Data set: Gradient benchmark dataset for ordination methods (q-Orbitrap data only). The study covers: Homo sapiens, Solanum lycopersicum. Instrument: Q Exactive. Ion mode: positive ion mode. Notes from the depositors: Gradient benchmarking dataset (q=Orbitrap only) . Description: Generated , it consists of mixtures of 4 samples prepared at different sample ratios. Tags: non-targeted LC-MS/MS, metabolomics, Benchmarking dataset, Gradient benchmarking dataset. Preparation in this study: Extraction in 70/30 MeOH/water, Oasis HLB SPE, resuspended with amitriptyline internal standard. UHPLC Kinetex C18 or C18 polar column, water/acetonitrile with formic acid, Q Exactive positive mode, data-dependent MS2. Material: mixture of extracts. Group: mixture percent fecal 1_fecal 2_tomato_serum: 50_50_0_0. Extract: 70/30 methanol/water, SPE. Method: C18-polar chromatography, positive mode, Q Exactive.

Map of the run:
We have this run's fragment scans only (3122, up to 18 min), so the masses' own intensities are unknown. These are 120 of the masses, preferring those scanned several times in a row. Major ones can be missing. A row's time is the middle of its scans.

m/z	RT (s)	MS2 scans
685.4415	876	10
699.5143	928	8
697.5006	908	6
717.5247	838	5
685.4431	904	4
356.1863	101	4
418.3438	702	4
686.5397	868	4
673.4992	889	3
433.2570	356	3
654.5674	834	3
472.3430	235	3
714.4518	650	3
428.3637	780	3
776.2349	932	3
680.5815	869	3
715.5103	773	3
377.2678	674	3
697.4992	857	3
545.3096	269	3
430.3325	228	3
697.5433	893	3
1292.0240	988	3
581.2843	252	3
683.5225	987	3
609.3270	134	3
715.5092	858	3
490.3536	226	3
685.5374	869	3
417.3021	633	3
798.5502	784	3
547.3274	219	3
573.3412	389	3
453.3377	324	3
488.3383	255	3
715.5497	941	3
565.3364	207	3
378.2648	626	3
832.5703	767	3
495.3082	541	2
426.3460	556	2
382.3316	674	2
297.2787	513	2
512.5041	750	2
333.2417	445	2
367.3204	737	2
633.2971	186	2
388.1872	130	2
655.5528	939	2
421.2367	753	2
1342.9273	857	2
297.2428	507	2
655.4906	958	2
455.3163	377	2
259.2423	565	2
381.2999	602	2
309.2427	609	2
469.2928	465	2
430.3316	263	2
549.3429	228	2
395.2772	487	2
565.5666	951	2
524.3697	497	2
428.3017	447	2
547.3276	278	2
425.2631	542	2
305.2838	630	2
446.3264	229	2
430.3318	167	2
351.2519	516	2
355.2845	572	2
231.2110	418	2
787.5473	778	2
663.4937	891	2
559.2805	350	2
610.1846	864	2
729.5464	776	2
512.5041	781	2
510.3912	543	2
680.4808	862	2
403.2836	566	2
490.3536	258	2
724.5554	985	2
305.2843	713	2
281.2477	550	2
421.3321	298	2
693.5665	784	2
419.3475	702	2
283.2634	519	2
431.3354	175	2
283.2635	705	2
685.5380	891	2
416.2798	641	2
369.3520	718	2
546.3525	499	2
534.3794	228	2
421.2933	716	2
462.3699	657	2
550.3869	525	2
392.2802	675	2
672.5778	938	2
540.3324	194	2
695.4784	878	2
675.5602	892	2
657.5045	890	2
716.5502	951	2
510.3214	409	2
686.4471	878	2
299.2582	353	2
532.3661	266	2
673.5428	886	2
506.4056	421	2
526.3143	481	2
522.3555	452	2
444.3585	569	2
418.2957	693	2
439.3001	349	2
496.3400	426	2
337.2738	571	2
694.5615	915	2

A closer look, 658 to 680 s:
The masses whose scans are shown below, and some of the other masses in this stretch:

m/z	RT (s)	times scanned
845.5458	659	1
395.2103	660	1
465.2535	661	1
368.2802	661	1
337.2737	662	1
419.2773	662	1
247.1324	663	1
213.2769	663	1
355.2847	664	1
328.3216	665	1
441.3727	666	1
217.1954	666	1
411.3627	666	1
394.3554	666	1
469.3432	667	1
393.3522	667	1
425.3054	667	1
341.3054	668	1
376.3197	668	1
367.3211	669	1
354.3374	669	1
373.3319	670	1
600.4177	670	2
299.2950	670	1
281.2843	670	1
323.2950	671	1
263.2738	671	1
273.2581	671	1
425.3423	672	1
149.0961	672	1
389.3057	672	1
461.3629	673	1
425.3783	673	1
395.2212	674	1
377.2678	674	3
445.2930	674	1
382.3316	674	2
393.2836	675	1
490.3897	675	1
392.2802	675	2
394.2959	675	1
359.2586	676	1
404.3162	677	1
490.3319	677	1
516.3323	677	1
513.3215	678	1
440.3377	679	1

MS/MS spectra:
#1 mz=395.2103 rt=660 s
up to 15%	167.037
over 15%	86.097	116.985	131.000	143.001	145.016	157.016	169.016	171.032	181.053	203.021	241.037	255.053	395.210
Likely metal adduct ion.

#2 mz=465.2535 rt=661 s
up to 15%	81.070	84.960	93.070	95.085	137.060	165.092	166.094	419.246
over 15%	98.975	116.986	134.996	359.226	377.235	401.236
Precursor loses CH2O2 + H2O to 401.236. Fragments with one fitting formula: 165.092 C10H13O2+, 95.085 C7H11+, 81.070 C6H9+. Formula: undetermined. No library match.

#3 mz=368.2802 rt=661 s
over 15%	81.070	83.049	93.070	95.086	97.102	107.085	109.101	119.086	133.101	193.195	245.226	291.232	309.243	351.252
The ion is C21H38NO4+.
Assigned peaks:
351.252 C21H35O4+ loss of NH3
309.243 C19H33O3+ loss of C2H5NO
291.232 C19H31O2+ loss of C2H7NO2
245.226 C18H29+
193.195 C14H25+
133.101 C10H13+
119.086 C9H11+
109.101 C8H13+
107.085 C8H11+
97.102 C7H13+
95.086 C7H11+
93.070 C7H9+
83.049 C5H7O+
81.070 C6H9+

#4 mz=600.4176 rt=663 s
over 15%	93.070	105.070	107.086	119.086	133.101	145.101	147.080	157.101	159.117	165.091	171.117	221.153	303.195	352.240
Fragments with one fitting formula: 171.117 C13H15+, 165.091 C10H13O2+, 159.117 C12H15+, 157.101 C12H13+, 145.101 C11H13+, 133.101 C10H13+, 119.086 C9H11+, 107.086 C8H11+, 105.070 C8H9+, 93.070 C7H9+. Formula candidates: C36H59NO4P+, score 0.19. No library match.

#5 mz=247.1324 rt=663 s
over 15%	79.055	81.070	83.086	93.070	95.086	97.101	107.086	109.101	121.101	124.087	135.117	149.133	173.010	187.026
Fragments with one fitting formula: 149.133 C11H17+, 124.087 C6H10N3+, 109.101 C8H13+, 107.086 C8H11+, 97.101 C7H13+, 95.086 C7H11+, 93.070 C7H9+, 83.086 C6H11+, 81.070 C6H9+, 79.055 C6H7+. Formula: undetermined. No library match.

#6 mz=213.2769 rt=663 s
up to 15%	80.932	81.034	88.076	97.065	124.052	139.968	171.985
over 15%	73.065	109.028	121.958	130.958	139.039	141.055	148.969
Formula: undetermined. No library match.

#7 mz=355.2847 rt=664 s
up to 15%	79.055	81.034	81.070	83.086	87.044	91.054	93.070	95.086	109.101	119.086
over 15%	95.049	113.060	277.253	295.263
Ion C21H39O4+, likely [M+H]+ of C21H38O4; structure open.
Assigned peaks:
295.263 C19H35O2+ loss of C2H4O2
277.253 C19H33O+ loss of C2H6O3
113.060 C6H9O2+
95.086 C7H11+
95.049 C6H7O+
87.044 C4H7O2+
83.086 C6H11+
81.070 C6H9+
Structure candidates for C21H38O4 [M+H]+, most likely first:
Persenone B, CCCCCCCCCCCCCC=CC(=O)CC(O)COC(C)=O: 21%
[(2R,3R,4R)-2-methyl-5-oxo-4-tetradecyloxolan-3-yl] acetate, CCCCCCCCCCCCCCC1C(=O)OC(C)C1OC(C)=O: 4%
7-(2-hydroxytetradecyl)-2,6-dioxabicyclo[3.3.1]nonan-3-one, CCCCCCCCCCCCC(O)CC1CC2CC(CC(=O)O2)O1: 3%
not listed: 72%

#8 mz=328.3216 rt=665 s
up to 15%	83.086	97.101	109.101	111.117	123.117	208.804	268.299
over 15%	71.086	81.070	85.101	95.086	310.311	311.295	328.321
[M+H]+ of C20H41NO2: NAE 18:0, CCCCCCCCCCCCCCCCCC(=O)NCCO, or an isomer much like it.
Assigned peaks:
328.321 C20H42NO2+ (precursor)
311.295 C20H39O2+ loss of NH3
310.311 C20H40NO+ loss of H2O
268.299 C18H38N+ loss of C2H4O2
123.117 C9H15+
111.117 C8H15+
109.101 C8H13+
97.101 C7H13+
95.086 C7H11+
85.101 C6H13+
83.086 C6H11+
81.070 C6H9+
71.086 C5H11+
Structure candidates for C20H41NO2 [M+H]+, most likely first:
NAE 18:0, CCCCCCCCCCCCCCCCCC(=O)NCCO: 40%
not listed: 60%

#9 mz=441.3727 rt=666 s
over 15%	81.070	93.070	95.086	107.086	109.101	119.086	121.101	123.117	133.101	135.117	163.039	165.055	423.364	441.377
The ion is C30H49O2+. Class: Prenol lipids.
Assigned peaks:
441.377 C30H49O2+ (precursor)
423.364 C30H47O+ loss of H2O
133.101 C10H13+
123.117 C9H15+
119.086 C9H11+
109.101 C8H13+
107.086 C8H11+
95.086 C7H11+
93.070 C7H9+
81.070 C6H9+

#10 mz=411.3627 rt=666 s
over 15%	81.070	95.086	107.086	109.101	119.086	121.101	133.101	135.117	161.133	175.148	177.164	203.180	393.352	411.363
The ion is C29H47O+.
Assigned peaks:
411.363 C29H47O+ (precursor)
393.352 C29H45+ loss of H2O
203.180 C15H23+
177.164 C13H21+
175.148 C13H19+
161.133 C12H17+
133.101 C10H13+
119.086 C9H11+
109.101 C8H13+
107.086 C8H11+
95.086 C7H11+
81.070 C6H9+

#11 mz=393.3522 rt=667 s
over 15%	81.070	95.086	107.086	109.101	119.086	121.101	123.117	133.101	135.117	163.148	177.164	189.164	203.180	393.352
Ion formula probably C29H45+.
Assigned peaks:
393.352 C29H45+ (precursor)
203.180 C15H23+
189.164 C14H21+
177.164 C13H21+
163.148 C12H19+
133.101 C10H13+
123.117 C9H15+
119.086 C9H11+
109.101 C8H13+
107.086 C8H11+
95.086 C7H11+
81.070 C6H9+

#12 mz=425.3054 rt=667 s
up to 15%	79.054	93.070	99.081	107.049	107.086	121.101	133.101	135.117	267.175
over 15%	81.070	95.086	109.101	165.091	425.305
The ion is C28H41O3+. Class: Steroids and steroid derivatives.
Assigned peaks:
425.305 C28H41O3+ (precursor)
267.175 C19H23O+
165.091 C10H13O2+
133.101 C10H13+
109.101 C8H13+
107.086 C8H11+
107.049 C7H7O+
99.081 C6H11O+
95.086 C7H11+
93.070 C7H9+
81.070 C6H9+
79.054 C6H7+

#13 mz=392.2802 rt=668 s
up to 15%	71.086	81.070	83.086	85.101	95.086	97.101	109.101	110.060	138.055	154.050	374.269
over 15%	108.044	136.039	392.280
The ion is C23H38NO4+. Class: Benzene and substituted derivatives.
Assigned peaks:
392.280 C23H38NO4+ (precursor)
374.269 C23H36NO3+ loss of H2O
154.050 C7H8NO3+
138.055 C7H8NO2+
136.039 C7H6NO2+
110.060 C6H8NO+
109.101 C8H13+
108.044 C6H6NO+
97.101 C7H13+
95.086 C7H11+
85.101 C6H13+
83.086 C6H11+
81.070 C6H9+
71.086 C5H11+

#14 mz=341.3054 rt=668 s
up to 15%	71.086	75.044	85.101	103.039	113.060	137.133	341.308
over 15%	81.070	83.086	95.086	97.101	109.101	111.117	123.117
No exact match. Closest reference: N-Stearoylglycine, CCCCCCCCCCCCCCCCCC(=O)NCC(=O)O ([M+H]+ 342.3003), shifted by -0.9952 (+CH -N). Likely C21H40O3, observed as [M+H]+. The scaffold is a hypothesis.
Assigned peaks:
341.308 C21H41O3+ (precursor)
137.133 C10H17+
123.117 C9H15+
111.117 C8H15+
109.101 C8H13+
97.101 C7H13+
95.086 C7H11+
85.101 C6H13+
83.086 C6H11+
81.070 C6H9+
75.044 C3H7O2+

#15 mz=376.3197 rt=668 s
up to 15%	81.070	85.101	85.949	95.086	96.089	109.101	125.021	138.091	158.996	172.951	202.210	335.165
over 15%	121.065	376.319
[M+H]+ of C24H41NO2; probably N-[2-(4-hydroxyphenyl)ethyl]hexadecanamide, CCCCCCCCCCCCCCCC(=O)NCCc1ccc(O)cc1 or a near isomer. Class: Phenols.
Assigned peaks:
376.319 C24H42NO2+ (precursor)
138.091 C8H12NO+
121.065 C8H9O+
109.101 C8H13+
95.086 C7H11+
85.101 C6H13+
81.070 C6H9+
Structure candidates for C24H41NO2 [M+H]+, most likely first:
N-[2-(4-hydroxyphenyl)ethyl]hexadecanamide, CCCCCCCCCCCCCCCC(=O)NCCc1ccc(O)cc1: 23%
not listed: 77%

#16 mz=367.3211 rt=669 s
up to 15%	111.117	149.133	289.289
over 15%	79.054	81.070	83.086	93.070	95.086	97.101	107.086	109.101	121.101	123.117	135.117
The ion is C23H43O3+.
Assigned peaks:
289.289 C21H37+ loss of C2H6O3
149.133 C11H17+
123.117 C9H15+
111.117 C8H15+
109.101 C8H13+
107.086 C8H11+
97.101 C7H13+
95.086 C7H11+
93.070 C7H9+
83.086 C6H11+
81.070 C6H9+
79.054 C6H7+

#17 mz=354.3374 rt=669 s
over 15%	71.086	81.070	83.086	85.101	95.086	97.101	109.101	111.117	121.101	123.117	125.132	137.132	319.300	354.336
The ion is C22H44NO2+.
Assigned peaks:
354.336 C22H44NO2+ (precursor)
319.300 C22H39O+ loss of H2O + NH3
137.132 C10H17+
125.132 C9H17+
123.117 C9H15+
111.117 C8H15+
109.101 C8H13+
97.101 C7H13+
95.086 C7H11+
85.101 C6H13+
83.086 C6H11+
81.070 C6H9+
71.086 C5H11+

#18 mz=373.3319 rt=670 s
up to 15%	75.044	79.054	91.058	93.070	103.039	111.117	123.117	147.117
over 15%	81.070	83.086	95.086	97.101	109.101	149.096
Ion C22H45O4+, likely [M+H]+ of C22H44O4; structure open.
Assigned peaks:
149.096 C10H13O+
147.117 C11H15+
123.117 C9H15+
111.117 C8H15+
109.101 C8H13+
103.039 C4H7O3+
97.101 C7H13+
95.086 C7H11+
93.070 C7H9+
83.086 C6H11+
81.070 C6H9+
79.054 C6H7+
75.044 C3H7O2+
Structure candidates for C22H44O4 [M+H]+, most likely first:
3-[(Z,2R)-2-hydroxynonadec-4-enoxy]propane-1,2-diol, CCCCCCCCCCCCCCC=CCC(O)COCC(O)CO: 15%
3-(2-methoxyoctadec-4-enoxy)propane-1,2-diol, CCCCCCCCCCCCCC=CCC(COCC(O)CO)OC: 12%
not listed: 73%

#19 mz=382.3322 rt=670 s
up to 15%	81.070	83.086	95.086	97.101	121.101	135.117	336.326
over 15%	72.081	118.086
Likely the lipid FA 18:1 amide of valine (C23H43NO3, [M+H]+).
Assigned peaks:
118.086 C5H12NO2+
72.081 C4H10N+

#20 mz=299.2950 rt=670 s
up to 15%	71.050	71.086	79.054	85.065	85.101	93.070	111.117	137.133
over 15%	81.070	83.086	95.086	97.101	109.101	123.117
Ion C19H39O2+, likely [M+H]+ of C19H38O2; structure open.
Assigned peaks:
137.133 C10H17+
123.117 C9H15+
111.117 C8H15+
109.101 C8H13+
97.101 C7H13+
95.086 C7H11+
83.086 C6H11+
81.070 C6H9+
79.054 C6H7+
71.086 C5H11+
71.050 C4H7O+
Structure candidates for C19H38O2 [M+H]+, most likely first:
nonadec-10-ene-1,2-diol, CCCCCCCCC=CCCCCCCCC(O)CO: 7%
10-hydroxynonadecan-2-one, CCCCCCCCCC(O)CCCCCCCC(C)=O: 5%
not listed: 88%

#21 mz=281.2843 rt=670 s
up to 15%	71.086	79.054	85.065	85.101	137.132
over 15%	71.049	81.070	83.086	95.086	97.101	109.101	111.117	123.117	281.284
Comes out with scan 20, and together they fit one molecule, C19H38O2, as [M+H]+ there and [M+H-H2O]+ here. So this ion is probably C19H37O+.
Assigned peaks:
281.284 C19H37O+ (precursor)
137.132 C10H17+
123.117 C9H15+
111.117 C8H15+
109.101 C8H13+
97.101 C7H13+
95.086 C7H11+
85.101 C6H13+
85.065 C5H9O+
83.086 C6H11+
81.070 C6H9+
79.054 C6H7+
71.086 C5H11+
71.049 C4H7O+

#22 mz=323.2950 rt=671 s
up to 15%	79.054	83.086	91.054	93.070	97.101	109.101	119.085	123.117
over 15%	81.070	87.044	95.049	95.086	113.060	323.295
Ion C21H39O2+, likely [M+H]+ of C21H38O2; structure open.
Assigned peaks:
323.295 C21H39O2+ (precursor)
123.117 C9H15+
119.085 C9H11+
113.060 C6H9O2+
109.101 C8H13+
97.101 C7H13+
95.086 C7H11+
95.049 C6H7O+
93.070 C7H9+
91.054 C7H7+
87.044 C4H7O2+
83.086 C6H11+
81.070 C6H9+
79.054 C6H7+
Structure candidates for C21H38O2 [M+H]+, most likely first:
pentadecyl (2E,4E)-hexa-2,4-dienoate, CC=CC=CC(=O)OCCCCCCCCCCCCCCC: 18%
not listed: 82%

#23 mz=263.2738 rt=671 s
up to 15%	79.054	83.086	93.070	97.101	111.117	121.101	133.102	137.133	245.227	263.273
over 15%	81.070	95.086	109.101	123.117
Elutes with scan 20, and together they fit one molecule, C19H38O2, as [M+H]+ there and [M+H-2H2O]+ here. The ion is then C19H35+.
Assigned peaks:
263.273 C19H35+ (precursor)
137.133 C10H17+
123.117 C9H15+
111.117 C8H15+
109.101 C8H13+
97.101 C7H13+
95.086 C7H11+
93.070 C7H9+
83.086 C6H11+
81.070 C6H9+
79.054 C6H7+

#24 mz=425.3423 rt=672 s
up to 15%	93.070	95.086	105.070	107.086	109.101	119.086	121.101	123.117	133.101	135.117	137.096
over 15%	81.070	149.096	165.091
[M+H]+ of C29H44O2; a weak lead is alpha-Tocotrienol, CC(C)=CCCC(C)=CCCC(C)=CCCC1(C)CCc2c(C)c(O)c(C)c(C)c2O1 or something close to it. Class: Prenol lipids.
Assigned peaks:
165.091 C10H13O2+
149.096 C10H13O+
133.101 C10H13+
123.117 C9H15+
109.101 C8H13+
107.086 C8H11+
105.070 C8H9+
95.086 C7H11+
93.070 C7H9+
81.070 C6H9+
Structure candidates, most likely first:
alpha-Tocotrienol, CC(C)=CCCC(C)=CCCC(C)=CCCC1(C)CCc2c(C)c(O)c(C)c(C)c2O1 as [M+H]+: 25%
CC(C)=CCCC(C)=CCCC(C)=CCCC(C)(O)CCc1c(C)c(O)c(C)c(C)c1O as [M+H-H2O]+: 8%
CC(C)=CCCC(C)=CCCC(C)=CCCC(C)(O)CCc1c(C)c(C)c(O)c(O)c1C as [M+H-H2O]+: 7%
CC(C)=CCCC(C)=CCCC(C)=CCCC(C)(O)CCc1c(C)c(C)c(C)c(O)c1O as [M+H-H2O]+: 5%
C=CC(=C(C)CCC=C(C)CCCC(C)C)C1(C)CCc2c(C)c(O)c(C)c(C)c2O1 as [M+H]+: 5%
not listed: 50%

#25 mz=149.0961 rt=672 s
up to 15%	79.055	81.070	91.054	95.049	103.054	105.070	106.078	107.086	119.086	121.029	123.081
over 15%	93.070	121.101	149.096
The ion is C10H13O+. Possibly formed in the source.
Assigned peaks:
149.096 C10H13O+ (precursor)
123.081 C8H11O+ loss of C2H2
119.086 C9H11+ loss of CH2O
107.086 C8H11+ loss of C2H2O
105.070 C8H9+ loss of C2H4O
103.054 C8H7+ loss of C2H6O
95.049 C6H7O+ loss of C4H6
93.070 C7H9+ loss of C3H4O
91.054 C7H7+ loss of C3H6O
81.070 C6H9+ loss of C4H4O
79.055 C6H7+ loss of C4H6O

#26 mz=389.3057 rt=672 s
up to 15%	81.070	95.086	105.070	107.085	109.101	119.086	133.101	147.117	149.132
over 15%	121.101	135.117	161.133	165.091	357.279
The ion is C25H41O3+. Class: Steroids and steroid derivatives.
Assigned peaks:
357.279 C24H37O2+ loss of CH4O
165.091 C10H13O2+
161.133 C12H17+
149.132 C11H17+
147.117 C11H15+
133.101 C10H13+
119.086 C9H11+
109.101 C8H13+
107.085 C8H11+
105.070 C8H9+
95.086 C7H11+
81.070 C6H9+
Structure candidates for C25H40O3 [M+H]+, most likely first:
COC1CCC2(C)C(=CCC3C2CCC2(C)C(C(C)CCC(=O)O)CCC32)C1: 22%
COC(=O)CCC(C)C1CCC2C3CC=C4CC(O)CCC4(C)C3CCC12C: 9%
COC1CC2C3CCC(C(C)COC(C)=O)C3(C)CCC2C2(C)CCC3CC312: 7%
COC1CC2C3CCC(C(C)CCC(=O)O)C3(C)CCC2C2(C)CCC3CC312: 4%
not listed: 58%

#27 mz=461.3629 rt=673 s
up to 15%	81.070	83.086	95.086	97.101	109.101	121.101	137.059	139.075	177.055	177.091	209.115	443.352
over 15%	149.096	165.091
Ion formula probably C29H49O4+.
Assigned peaks:
443.352 C29H47O3+ loss of H2O
177.091 C11H13O2+
177.055 C10H9O3+
165.091 C10H13O2+
149.096 C10H13O+
139.075 C8H11O2+
137.059 C8H9O2+
109.101 C8H13+
97.101 C7H13+
95.086 C7H11+
83.086 C6H11+
81.070 C6H9+

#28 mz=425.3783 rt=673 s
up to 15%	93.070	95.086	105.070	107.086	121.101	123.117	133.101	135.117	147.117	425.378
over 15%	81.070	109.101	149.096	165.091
The ion is C30H49O+.
Assigned peaks:
425.378 C30H49O+ (precursor)
149.096 C10H13O+
147.117 C11H15+
133.101 C10H13+
123.117 C9H15+
109.101 C8H13+
107.086 C8H11+
105.070 C8H9+
95.086 C7H11+
93.070 C7H9+
81.070 C6H9+
Structure candidates for C30H48O [M+H]+, most likely first:
Lupenone, C=C(C)C1CCC2(C)CCC3(C)C(CCC4C5(C)CCC(=O)C(C)(C)C5CCC43C)C12: 15%
not listed: 85%

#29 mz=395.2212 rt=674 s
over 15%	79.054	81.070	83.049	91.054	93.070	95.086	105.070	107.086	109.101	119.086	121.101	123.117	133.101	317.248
Fragments with one fitting formula: 133.101 C10H13+, 123.117 C9H15+, 119.086 C9H11+, 109.101 C8H13+, 107.086 C8H11+, 105.070 C8H9+, 95.086 C7H11+, 93.070 C7H9+, 91.054 C7H7+, 83.049 C5H7O+, 81.070 C6H9+, 79.054 C6H7+. Often a marker: 91.054 (benzyl or tropylium); isomers are possible. Formula candidates: C17H35N2O6S+, score 0.12; C20H32ClN4O2+, score 0.09. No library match.

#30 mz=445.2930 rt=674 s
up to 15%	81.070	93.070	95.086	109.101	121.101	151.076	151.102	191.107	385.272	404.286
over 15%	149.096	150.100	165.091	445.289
Ion formula probably C25H42NaO5+. Another ion of the same compound would help confirm this.
Assigned peaks:
445.289 C25H42NaO5+ (precursor)
165.091 C10H13O2+
151.076 C9H11O2+
149.096 C10H13O+
93.070 C7H9+

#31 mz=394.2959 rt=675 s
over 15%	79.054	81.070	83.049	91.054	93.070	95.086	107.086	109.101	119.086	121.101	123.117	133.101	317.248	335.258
The ion is C23H40NO4+.
Assigned peaks:
335.258 C21H35O3+ loss of C2H5NO
317.248 C21H33O2+ loss of C2H7NO2
133.101 C10H13+
123.117 C9H15+
119.086 C9H11+
109.101 C8H13+
107.086 C8H11+
95.086 C7H11+
93.070 C7H9+
91.054 C7H7+
83.049 C5H7O+
81.070 C6H9+
79.054 C6H7+

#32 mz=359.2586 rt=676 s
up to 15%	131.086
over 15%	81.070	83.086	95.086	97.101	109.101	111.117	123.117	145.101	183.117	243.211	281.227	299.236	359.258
The ion is C23H35O3+.
Assigned peaks:
359.258 C23H35O3+ (precursor)
299.236 C21H31O+ loss of C2H4O2
281.227 C21H29+ loss of C2H6O3
243.211 C18H27+
183.117 C14H15+
145.101 C11H13+
131.086 C10H11+
123.117 C9H15+
111.117 C8H15+
109.101 C8H13+
97.101 C7H13+
95.086 C7H11+
83.086 C6H11+
81.070 C6H9+

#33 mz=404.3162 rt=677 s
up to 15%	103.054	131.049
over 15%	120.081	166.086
Putatively Phe-C16:0 (C25H41NO3, [M+H]+): CCCCCCCCCCCCCCCC(=O)NC(Cc1ccccc1)C(=O)O The spectrum does not separate it from FA 16:0 amide of phenylalanine.
Assigned peaks:
166.086 C9H12NO2+
131.049 C9H7O+
120.081 C8H10N+
103.054 C8H7+

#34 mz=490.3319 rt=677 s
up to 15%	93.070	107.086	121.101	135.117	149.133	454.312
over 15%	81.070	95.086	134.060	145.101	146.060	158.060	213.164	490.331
Ion formula probably C32H44NO3+.
Assigned peaks:
490.331 C32H44NO3+ (precursor)
454.312 C32H40NO+ loss of 2 H2O
213.164 C16H21+
158.060 C10H8NO+
149.133 C11H17+
146.060 C9H8NO+
145.101 C11H13+
134.060 C8H8NO+
107.086 C8H11+
95.086 C7H11+
93.070 C7H9+
81.070 C6H9+

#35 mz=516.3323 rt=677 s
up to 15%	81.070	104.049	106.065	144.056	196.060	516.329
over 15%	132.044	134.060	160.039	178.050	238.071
Ion formula probably C31H48O4P+. The selected precursor is its M+1 isotope peak.

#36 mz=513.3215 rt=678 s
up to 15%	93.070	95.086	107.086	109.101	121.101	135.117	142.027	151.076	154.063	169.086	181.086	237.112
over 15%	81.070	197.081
Ion formula probably C31H45O6+.
Assigned peaks:
237.112 C13H17O4+
197.081 C10H13O4+
181.086 C10H13O3+
169.086 C9H13O3+
151.076 C9H11O2+
109.101 C8H13+
107.086 C8H11+
95.086 C7H11+
93.070 C7H9+
81.070 C6H9+

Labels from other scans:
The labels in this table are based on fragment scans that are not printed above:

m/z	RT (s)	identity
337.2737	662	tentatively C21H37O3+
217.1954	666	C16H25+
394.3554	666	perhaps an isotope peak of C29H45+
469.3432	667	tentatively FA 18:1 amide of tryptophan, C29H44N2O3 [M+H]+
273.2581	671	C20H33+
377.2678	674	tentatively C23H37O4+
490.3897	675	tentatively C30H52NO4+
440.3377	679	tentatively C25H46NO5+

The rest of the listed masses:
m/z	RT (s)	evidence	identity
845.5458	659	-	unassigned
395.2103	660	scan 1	probably a metal adduct ion
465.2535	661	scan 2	unassigned
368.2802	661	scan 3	C21H38NO4+
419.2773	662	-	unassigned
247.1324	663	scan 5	unassigned
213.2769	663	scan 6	unassigned
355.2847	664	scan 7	probably C21H38O4 [M+H]+
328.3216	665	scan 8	NAE 18:0 or an isomer, C20H41NO2 [M+H]+
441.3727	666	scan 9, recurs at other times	C30H49O2+ (perhaps background, or a peak's tail)
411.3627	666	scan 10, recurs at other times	C29H47O+ (perhaps background, or a peak's tail)
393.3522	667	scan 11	tentatively C29H45+
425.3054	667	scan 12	C28H41O3+
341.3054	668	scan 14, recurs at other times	probably C21H40O3 [M+H]+ (perhaps background, or a peak's tail)
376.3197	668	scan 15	likely N-[2-(4-hydroxyphenyl)ethyl]hexadecanamide or an isomer, C24H41NO2 [M+H]+
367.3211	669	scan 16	C23H43O3+
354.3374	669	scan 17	C22H44NO2+
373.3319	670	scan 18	probably C22H44O4 [M+H]+
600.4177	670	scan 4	unassigned
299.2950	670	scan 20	probably C19H38O2 [M+H]+
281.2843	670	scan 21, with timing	probably [M+H-H2O]+ of the molecule that gives 299.2950 (C19H38O2)
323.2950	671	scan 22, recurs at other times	probably C21H38O2 [M+H]+ (perhaps background, or a peak's tail)
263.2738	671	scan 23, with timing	probably [M+H-2H2O]+ of the molecule that gives 299.2950 (C19H38O2)
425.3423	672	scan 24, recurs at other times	tentatively alpha-Tocotrienol or an isomer, C29H44O2 [M+H]+ (perhaps background, or a peak's tail)
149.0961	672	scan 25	C10H13O+
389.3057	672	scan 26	C25H41O3+
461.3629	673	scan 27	tentatively C29H49O4+
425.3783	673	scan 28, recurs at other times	C30H49O+ (perhaps background, or a peak's tail)
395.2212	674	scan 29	unassigned
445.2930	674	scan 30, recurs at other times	tentatively C25H42NaO5+ (perhaps background, or a peak's tail)
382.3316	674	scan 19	likely FA 18:1 amide of valine, C23H43NO3 [M+H]+
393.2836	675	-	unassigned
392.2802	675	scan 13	C23H38NO4+
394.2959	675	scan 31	C23H40NO4+
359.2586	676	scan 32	C23H35O3+
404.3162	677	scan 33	putatively Phe-C16:0 or an isomer, C25H41NO3 [M+H]+
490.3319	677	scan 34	tentatively C32H44NO3+
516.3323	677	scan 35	perhaps an isotope peak of C31H48O4P+
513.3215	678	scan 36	tentatively C31H45O6+

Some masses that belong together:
- At 670 s, 3 masses probably come from one molecule, C19H38O2: 299.2950 [M+H]+, 281.2843 [M+H-H2O]+ and 263.2738 [M+H-2H2O]+.